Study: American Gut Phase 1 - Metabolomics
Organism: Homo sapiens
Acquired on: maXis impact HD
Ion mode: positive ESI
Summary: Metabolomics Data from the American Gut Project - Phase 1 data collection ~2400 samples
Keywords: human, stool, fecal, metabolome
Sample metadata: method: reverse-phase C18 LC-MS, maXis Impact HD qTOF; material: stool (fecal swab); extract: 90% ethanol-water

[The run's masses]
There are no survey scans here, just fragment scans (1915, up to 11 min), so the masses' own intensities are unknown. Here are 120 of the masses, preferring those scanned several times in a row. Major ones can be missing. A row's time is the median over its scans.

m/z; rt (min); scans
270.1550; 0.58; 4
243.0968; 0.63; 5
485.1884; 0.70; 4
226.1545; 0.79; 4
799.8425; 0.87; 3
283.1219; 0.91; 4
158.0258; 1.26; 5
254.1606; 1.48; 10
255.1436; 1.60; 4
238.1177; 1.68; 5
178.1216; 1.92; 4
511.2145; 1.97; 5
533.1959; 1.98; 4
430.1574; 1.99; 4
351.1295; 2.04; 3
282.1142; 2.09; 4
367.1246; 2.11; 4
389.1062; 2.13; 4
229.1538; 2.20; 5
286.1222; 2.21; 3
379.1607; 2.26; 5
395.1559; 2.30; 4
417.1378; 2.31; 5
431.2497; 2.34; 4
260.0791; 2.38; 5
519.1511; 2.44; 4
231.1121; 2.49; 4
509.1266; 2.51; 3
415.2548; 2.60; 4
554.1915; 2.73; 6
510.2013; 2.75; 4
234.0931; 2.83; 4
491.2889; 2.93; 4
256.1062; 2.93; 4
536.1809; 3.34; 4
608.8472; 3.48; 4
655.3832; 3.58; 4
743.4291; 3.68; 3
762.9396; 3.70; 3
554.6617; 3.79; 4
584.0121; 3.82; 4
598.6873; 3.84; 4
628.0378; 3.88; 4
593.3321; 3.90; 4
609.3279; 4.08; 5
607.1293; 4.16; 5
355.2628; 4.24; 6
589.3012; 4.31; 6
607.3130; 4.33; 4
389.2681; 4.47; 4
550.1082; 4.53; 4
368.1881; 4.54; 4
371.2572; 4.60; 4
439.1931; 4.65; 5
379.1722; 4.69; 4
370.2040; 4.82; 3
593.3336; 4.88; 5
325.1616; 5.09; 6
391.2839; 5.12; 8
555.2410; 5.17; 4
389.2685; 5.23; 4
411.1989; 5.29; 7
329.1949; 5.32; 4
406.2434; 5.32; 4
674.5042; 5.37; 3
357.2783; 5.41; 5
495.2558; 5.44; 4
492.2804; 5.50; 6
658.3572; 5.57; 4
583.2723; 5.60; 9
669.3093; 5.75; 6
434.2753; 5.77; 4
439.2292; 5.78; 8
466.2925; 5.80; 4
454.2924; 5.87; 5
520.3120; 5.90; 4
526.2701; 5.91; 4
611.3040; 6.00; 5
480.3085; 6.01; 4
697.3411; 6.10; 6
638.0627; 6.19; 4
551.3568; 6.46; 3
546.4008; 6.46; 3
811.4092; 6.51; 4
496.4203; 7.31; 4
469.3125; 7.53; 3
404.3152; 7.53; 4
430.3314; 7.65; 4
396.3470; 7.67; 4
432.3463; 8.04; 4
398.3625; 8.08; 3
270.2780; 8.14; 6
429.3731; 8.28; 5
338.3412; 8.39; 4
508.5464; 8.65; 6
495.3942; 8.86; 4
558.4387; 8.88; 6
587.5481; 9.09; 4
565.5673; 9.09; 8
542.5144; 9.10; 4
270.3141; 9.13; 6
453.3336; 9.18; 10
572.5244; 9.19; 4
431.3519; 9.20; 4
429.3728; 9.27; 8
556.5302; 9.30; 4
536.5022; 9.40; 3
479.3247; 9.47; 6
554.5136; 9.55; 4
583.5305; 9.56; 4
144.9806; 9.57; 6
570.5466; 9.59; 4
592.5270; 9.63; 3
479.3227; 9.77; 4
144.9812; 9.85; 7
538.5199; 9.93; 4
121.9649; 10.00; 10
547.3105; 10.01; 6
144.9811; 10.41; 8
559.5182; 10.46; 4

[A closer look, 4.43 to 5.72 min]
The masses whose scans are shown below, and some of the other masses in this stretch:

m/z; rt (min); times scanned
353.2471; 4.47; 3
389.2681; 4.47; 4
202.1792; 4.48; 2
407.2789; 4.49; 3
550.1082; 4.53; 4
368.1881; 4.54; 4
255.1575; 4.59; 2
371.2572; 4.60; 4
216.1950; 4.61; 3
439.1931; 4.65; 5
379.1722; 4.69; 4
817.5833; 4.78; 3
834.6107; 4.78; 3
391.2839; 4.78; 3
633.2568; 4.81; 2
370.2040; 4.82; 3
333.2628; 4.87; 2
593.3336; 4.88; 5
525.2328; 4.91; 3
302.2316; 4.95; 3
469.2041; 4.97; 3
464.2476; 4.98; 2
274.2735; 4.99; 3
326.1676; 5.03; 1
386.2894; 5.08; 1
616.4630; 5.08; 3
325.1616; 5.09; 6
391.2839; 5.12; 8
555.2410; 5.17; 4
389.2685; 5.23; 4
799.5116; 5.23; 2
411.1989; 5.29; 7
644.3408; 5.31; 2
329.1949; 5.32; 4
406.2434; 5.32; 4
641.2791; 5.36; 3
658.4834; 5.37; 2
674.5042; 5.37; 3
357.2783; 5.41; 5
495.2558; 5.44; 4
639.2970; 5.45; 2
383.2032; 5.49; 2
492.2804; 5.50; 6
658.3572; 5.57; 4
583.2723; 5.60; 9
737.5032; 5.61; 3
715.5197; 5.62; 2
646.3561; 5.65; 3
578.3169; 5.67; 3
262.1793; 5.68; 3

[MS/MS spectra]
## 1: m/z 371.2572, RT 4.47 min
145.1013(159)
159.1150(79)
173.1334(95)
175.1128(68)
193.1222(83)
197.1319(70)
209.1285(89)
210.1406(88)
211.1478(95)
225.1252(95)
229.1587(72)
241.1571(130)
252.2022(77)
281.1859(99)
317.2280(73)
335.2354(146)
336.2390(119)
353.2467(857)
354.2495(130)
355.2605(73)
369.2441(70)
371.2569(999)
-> Fragment formulas: 353.2467 C24H33O2+, 335.2354 C24H31O+, 241.1571 C17H21O+, 145.1013 C11H13+. The ion is C24H35O3+.

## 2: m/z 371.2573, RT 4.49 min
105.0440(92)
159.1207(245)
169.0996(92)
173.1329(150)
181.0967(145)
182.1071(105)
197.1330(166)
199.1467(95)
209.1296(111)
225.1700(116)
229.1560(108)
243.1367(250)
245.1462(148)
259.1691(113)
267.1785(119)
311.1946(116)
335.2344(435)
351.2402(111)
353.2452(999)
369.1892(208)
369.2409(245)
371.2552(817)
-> The ion is C24H35O3+.

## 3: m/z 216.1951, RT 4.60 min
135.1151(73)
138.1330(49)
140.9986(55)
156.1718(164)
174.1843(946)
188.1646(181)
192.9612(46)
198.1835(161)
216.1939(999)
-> Likely formula C12H25NO2 ([M+H]+, ion C12H26NO2+).
Candidates for C12H25NO2 [M+H]+, with the chance of each: CCCCCCCCN(CCO)C(C)=O (in silico) (20%) | other (80%)

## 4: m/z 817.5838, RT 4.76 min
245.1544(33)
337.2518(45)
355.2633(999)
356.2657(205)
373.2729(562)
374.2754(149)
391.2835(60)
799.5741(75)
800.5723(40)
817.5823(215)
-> The ion is C48H81O10+. Likely class: Steroids and steroid derivatives.

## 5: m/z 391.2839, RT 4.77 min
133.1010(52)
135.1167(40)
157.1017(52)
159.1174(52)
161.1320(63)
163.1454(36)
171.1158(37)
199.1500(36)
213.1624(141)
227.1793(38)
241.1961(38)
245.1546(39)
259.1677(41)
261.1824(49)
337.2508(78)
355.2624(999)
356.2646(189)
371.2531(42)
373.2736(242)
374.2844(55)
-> Peaks explained: 373.2736 C24H37O3+, 355.2624 C24H35O2+, 337.2508 C24H33O+, 213.1624 C16H21+, 161.1320 C12H17+, 133.1010 C10H13+. The ion is C24H39O4+. Likely class: Steroids and steroid derivatives.

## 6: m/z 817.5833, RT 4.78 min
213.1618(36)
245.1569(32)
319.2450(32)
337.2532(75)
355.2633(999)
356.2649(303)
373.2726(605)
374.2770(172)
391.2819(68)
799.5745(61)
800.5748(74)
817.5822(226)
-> The ion is C48H81O10+. Likely class: Steroids and steroid derivatives.

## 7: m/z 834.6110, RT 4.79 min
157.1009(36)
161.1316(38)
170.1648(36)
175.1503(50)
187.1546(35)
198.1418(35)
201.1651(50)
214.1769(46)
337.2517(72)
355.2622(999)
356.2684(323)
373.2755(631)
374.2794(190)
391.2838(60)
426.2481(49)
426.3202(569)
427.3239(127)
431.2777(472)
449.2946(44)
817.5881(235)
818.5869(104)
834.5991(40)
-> Assigned ions: 431.2777 C26H39O5+, 426.3202 C24H44NO5+, 426.2481 C22H36NO7+, 391.2838 C24H39O4+, 355.2622 C24H35O2+, 337.2517 C24H33O+. The ion is C48H84NO10+. Likely class: Steroids and steroid derivatives.

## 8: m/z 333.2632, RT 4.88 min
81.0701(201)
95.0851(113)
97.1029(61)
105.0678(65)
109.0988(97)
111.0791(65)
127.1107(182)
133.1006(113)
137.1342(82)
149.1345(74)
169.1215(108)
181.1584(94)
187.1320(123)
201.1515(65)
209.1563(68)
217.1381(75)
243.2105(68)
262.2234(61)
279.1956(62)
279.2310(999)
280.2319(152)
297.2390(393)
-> Likely formula C18H36O5 ([M+H]+, ion C18H37O5+). Likely class: Fatty Acyls.
Candidates for C18H36O5 [M+H]+, with the chance of each: 10,11,12-trihydroxyoctadecanoic acid, CCCCCCC(O)C(O)C(O)CCCCCCCCC(=O)O (9%) | 9,11,12-trihydroxyoctadecanoic acid, CCCCCCC(O)C(O)CC(O)CCCCCCCC(=O)O (4%) | 9,10,12-trihydroxyoctadecanoic acid, CCCCCCC(O)CC(O)C(O)CCCCCCCC(=O)O (4%) | Isophloionolic acid, O=C(O)CCCCCCCC(O)C(O)CCCCCCCCO (3%) | other (80%)

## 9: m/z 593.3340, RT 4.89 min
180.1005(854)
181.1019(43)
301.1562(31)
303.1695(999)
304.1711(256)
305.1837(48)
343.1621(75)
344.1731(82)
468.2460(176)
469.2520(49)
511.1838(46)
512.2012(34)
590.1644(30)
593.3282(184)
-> Likely formula C33H44N4O6 ([M+H]+, ion C33H45N4O6+). Likely class: Tetrapyrroles and derivatives.
Candidates for C33H44N4O6 [M+H]+, with the chance of each: Urobilinogen, CCC1=C(C)C(Cc2[nH]c(Cc3[nH]c(CC4NC(=O)C(C)=C4CC)c(C)c3CCC(=O)O)c(CCC(=O)O)c2C)NC1=O (47%) | CCC1=C(C)C(Cc2[nH]c(Cc3[nH]c(CC4NC(=O)C(CC)=C4C)c(C)c3CCC(=O)O)c(CCC(=O)O)c2C)NC1=O (14%) | other (39%)

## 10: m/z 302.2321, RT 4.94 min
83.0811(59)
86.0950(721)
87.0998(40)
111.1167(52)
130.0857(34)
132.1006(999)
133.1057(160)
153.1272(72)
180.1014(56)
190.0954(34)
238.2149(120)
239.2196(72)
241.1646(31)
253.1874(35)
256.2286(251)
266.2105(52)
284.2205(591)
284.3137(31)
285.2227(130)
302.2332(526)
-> [M+H]+ of C16H31NO4. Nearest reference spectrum 3-hydroxydecanoyl leucine, OC(CCCCCCC)CC(=O)NC(CC(C)C)C(=O)O; the fit is partial, so an isomer is as likely.

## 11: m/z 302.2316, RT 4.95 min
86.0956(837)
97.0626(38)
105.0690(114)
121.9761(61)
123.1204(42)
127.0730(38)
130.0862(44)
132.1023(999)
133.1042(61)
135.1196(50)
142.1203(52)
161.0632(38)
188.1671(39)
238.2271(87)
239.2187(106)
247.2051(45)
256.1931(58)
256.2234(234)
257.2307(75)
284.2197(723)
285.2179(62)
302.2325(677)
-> Precursor loses H2O to 284.2197. Likely formula C16H31NO4 ([M+H]+, ion C16H32NO4+). A better scan would help confirm this.
Candidates for C16H31NO4 [M+H]+, with the chance of each: CCC(C)C(NC(=O)CCCCCCCCCO)C(=O)O (in silico) (7%) | CCCCCCCC(O)CC(=O)NC(C(=O)O)C(C)CC (in silico) (5%) | other (88%)

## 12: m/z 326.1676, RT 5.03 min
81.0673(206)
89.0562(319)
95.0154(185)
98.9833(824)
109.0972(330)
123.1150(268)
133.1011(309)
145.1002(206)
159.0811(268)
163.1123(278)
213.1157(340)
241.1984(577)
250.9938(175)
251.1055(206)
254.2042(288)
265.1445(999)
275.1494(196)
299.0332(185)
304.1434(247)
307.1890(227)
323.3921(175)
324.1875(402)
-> By mass alone: 145.1002 C11H13+, 133.1011 C10H13+.

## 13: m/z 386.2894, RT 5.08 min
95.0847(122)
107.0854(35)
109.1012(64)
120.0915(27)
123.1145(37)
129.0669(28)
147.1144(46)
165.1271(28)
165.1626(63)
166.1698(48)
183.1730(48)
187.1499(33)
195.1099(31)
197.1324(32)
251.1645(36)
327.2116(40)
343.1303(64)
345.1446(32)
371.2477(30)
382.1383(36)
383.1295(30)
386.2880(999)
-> Tentative composition C21H40NO5+.

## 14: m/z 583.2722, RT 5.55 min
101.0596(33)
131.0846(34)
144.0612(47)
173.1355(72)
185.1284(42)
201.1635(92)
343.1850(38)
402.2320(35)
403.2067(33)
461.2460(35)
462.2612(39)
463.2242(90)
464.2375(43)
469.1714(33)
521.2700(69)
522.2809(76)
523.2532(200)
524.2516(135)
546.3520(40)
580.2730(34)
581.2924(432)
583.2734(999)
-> By mass alone: 131.0846 C10H11+, 101.0596 C5H9O2+.

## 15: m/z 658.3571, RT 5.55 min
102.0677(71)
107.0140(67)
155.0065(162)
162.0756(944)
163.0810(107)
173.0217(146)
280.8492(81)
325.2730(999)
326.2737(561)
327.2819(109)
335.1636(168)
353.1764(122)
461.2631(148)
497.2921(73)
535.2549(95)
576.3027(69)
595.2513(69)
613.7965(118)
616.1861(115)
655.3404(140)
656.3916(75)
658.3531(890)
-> Unknown.

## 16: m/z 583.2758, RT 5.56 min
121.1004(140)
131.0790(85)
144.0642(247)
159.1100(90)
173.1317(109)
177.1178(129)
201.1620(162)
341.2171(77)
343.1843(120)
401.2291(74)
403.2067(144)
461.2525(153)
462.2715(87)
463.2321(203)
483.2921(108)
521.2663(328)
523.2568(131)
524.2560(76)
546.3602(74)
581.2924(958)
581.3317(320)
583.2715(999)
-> Tentative composition C29H43O12+. A better scan would help confirm this.

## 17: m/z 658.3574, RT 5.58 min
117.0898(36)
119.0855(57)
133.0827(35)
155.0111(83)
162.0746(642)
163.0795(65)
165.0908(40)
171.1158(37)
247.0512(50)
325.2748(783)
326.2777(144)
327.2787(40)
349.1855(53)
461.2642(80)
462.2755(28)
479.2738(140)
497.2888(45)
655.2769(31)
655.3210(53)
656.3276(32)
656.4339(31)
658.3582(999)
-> By mass alone: 165.0908 C10H13O2+, 119.0855 C9H11+.

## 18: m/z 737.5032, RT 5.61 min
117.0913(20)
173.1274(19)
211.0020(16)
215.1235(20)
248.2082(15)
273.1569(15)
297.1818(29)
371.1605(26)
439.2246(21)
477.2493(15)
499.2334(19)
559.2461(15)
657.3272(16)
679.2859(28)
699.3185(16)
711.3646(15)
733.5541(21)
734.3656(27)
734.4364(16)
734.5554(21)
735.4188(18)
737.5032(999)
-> Tentative composition C36H74NaO13+. Another ion of the same compound would help confirm this.

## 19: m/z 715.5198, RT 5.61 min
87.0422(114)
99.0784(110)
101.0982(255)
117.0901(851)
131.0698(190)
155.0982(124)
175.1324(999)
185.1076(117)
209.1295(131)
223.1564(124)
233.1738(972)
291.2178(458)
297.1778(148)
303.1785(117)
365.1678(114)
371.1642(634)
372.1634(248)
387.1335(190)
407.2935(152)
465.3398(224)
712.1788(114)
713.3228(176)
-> [M+H]+ of C36H74O13; best candidate, uncertain: PPG (12), CC(O)COC(C)COC(C)COC(C)COC(C)COC(C)COC(C)COC(C)COC(C)COC(C)COC(C)COC(C)CO.

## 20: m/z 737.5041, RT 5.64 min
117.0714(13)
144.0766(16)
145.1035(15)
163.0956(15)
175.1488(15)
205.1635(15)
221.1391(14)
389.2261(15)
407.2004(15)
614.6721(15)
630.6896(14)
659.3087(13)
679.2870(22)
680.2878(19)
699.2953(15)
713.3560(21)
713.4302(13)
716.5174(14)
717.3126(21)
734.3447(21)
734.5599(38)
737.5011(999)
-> Comes out with scan 19, and together they fit one molecule, C36H74O13, as [M+H]+ there and [M+Na]+ here. So this ion is probably C36H74NaO13+.

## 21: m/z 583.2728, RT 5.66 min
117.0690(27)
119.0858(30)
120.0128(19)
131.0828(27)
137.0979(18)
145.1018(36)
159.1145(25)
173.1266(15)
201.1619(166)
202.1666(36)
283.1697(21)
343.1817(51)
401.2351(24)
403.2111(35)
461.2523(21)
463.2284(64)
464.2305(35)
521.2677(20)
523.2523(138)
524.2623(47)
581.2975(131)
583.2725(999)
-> Precursor loses C2H4O2 to 523.2523. Tentative composition C27H44NaO12+. A better scan would help confirm this.

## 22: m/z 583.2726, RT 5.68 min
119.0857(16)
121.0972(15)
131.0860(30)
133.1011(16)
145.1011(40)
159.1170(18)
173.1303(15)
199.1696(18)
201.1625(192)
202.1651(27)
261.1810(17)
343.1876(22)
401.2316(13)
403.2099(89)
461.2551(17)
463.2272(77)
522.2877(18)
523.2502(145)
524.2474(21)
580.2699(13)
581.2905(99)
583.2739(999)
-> Precursor loses C2H4O2 to 523.2502, C6H12O6 to 403.2099. By mass alone: 145.1011 C11H13+, 133.1011 C10H13+, 119.0857 C9H11+.

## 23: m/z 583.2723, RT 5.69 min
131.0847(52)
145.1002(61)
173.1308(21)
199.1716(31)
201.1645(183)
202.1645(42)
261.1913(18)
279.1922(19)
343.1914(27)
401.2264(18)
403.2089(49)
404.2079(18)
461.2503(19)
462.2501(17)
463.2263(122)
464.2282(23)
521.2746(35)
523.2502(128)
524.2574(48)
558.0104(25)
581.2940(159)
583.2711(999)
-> Precursor loses C2H4O2 to 523.2502, C6H12O6 to 403.2089. Likely formula C27H44O12 ([M+Na]+, ion C27H44NaO12+).

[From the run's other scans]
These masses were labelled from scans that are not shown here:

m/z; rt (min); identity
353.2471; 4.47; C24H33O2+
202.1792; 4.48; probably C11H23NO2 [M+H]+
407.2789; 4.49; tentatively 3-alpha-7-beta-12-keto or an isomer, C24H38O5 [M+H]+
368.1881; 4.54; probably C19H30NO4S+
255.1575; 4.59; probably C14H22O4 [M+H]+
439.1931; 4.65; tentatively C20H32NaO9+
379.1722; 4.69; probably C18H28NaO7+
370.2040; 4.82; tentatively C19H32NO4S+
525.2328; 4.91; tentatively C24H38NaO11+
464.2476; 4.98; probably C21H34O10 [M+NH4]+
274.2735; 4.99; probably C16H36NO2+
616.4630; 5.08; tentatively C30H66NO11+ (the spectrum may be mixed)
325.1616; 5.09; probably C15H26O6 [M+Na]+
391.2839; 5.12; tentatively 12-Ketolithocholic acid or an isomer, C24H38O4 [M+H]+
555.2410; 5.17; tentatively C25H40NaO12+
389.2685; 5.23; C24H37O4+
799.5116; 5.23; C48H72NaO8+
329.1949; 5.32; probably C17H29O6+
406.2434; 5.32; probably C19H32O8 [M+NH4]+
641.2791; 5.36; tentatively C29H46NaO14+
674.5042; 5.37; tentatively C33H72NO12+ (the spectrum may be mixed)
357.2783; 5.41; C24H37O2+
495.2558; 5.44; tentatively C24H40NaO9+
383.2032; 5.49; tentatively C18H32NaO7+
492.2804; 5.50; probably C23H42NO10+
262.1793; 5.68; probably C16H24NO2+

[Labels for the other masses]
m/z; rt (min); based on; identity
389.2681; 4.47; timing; probably [M+H-H2O]+ of the molecule that gives 407.2789 (tentatively 3-alpha-7-beta-12-keto or an isomer)
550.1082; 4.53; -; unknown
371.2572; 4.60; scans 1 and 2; C24H35O3+
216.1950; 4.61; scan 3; probably C12H25NO2 [M+H]+
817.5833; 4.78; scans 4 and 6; C48H81O10+
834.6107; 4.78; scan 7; C48H84NO10+
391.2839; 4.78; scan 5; C24H39O4+
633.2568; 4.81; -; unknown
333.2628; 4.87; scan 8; probably C18H36O5 [M+H]+
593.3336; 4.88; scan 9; probably C33H44N4O6 [M+H]+
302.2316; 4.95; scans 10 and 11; tentatively 3-hydroxydecanoyl leucine or an isomer, C16H31NO4 [M+H]+
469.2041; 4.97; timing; probably [M+Na]+ of the molecule that gives 464.2476 (C21H34O10)
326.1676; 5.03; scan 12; unknown
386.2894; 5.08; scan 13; tentatively C21H40NO5+
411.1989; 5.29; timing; probably [M+Na]+ of the molecule that gives 406.2434 (C19H32O8)
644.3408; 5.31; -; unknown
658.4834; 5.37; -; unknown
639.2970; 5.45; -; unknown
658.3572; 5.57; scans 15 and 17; unknown
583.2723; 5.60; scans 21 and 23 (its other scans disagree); probably C27H44O12 [M+Na]+
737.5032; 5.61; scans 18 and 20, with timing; probably [M+Na]+ of the molecule that gives 715.5197 (tentatively PPG (12)), usually a lab contaminant
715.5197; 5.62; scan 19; tentatively PPG (12), C36H74O13 [M+H]+, usually a lab contaminant
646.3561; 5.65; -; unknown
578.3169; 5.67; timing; probably [M+NH4]+ of the molecule that gives 583.2723 (C27H44O12)

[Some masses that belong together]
- At 4.49 min, 2 masses probably come from one molecule, tentatively 3-alpha-7-beta-12-keto or an isomer (C24H38O5): 407.2789 [M+H]+ and 389.2681 [M+H-H2O]+.
- At 4.98 min, 2 masses probably come from one molecule, C21H34O10: 464.2476 [M+NH4]+ and 469.2041 [M+Na]+.
- At 5.32 min, 2 masses probably come from one molecule, C19H32O8: 406.2434 [M+NH4]+ and 411.1989 [M+Na]+.
- At 5.60 min, 2 masses probably come from one molecule, C27H44O12: 583.2723 [M+Na]+ and 578.3169 [M+NH4]+.
- At 5.62 min, 2 masses probably come from one molecule, tentatively PPG (12) (C36H74O13), usually a lab contaminant: 715.5197 [M+H]+ and 737.5032 [M+Na]+.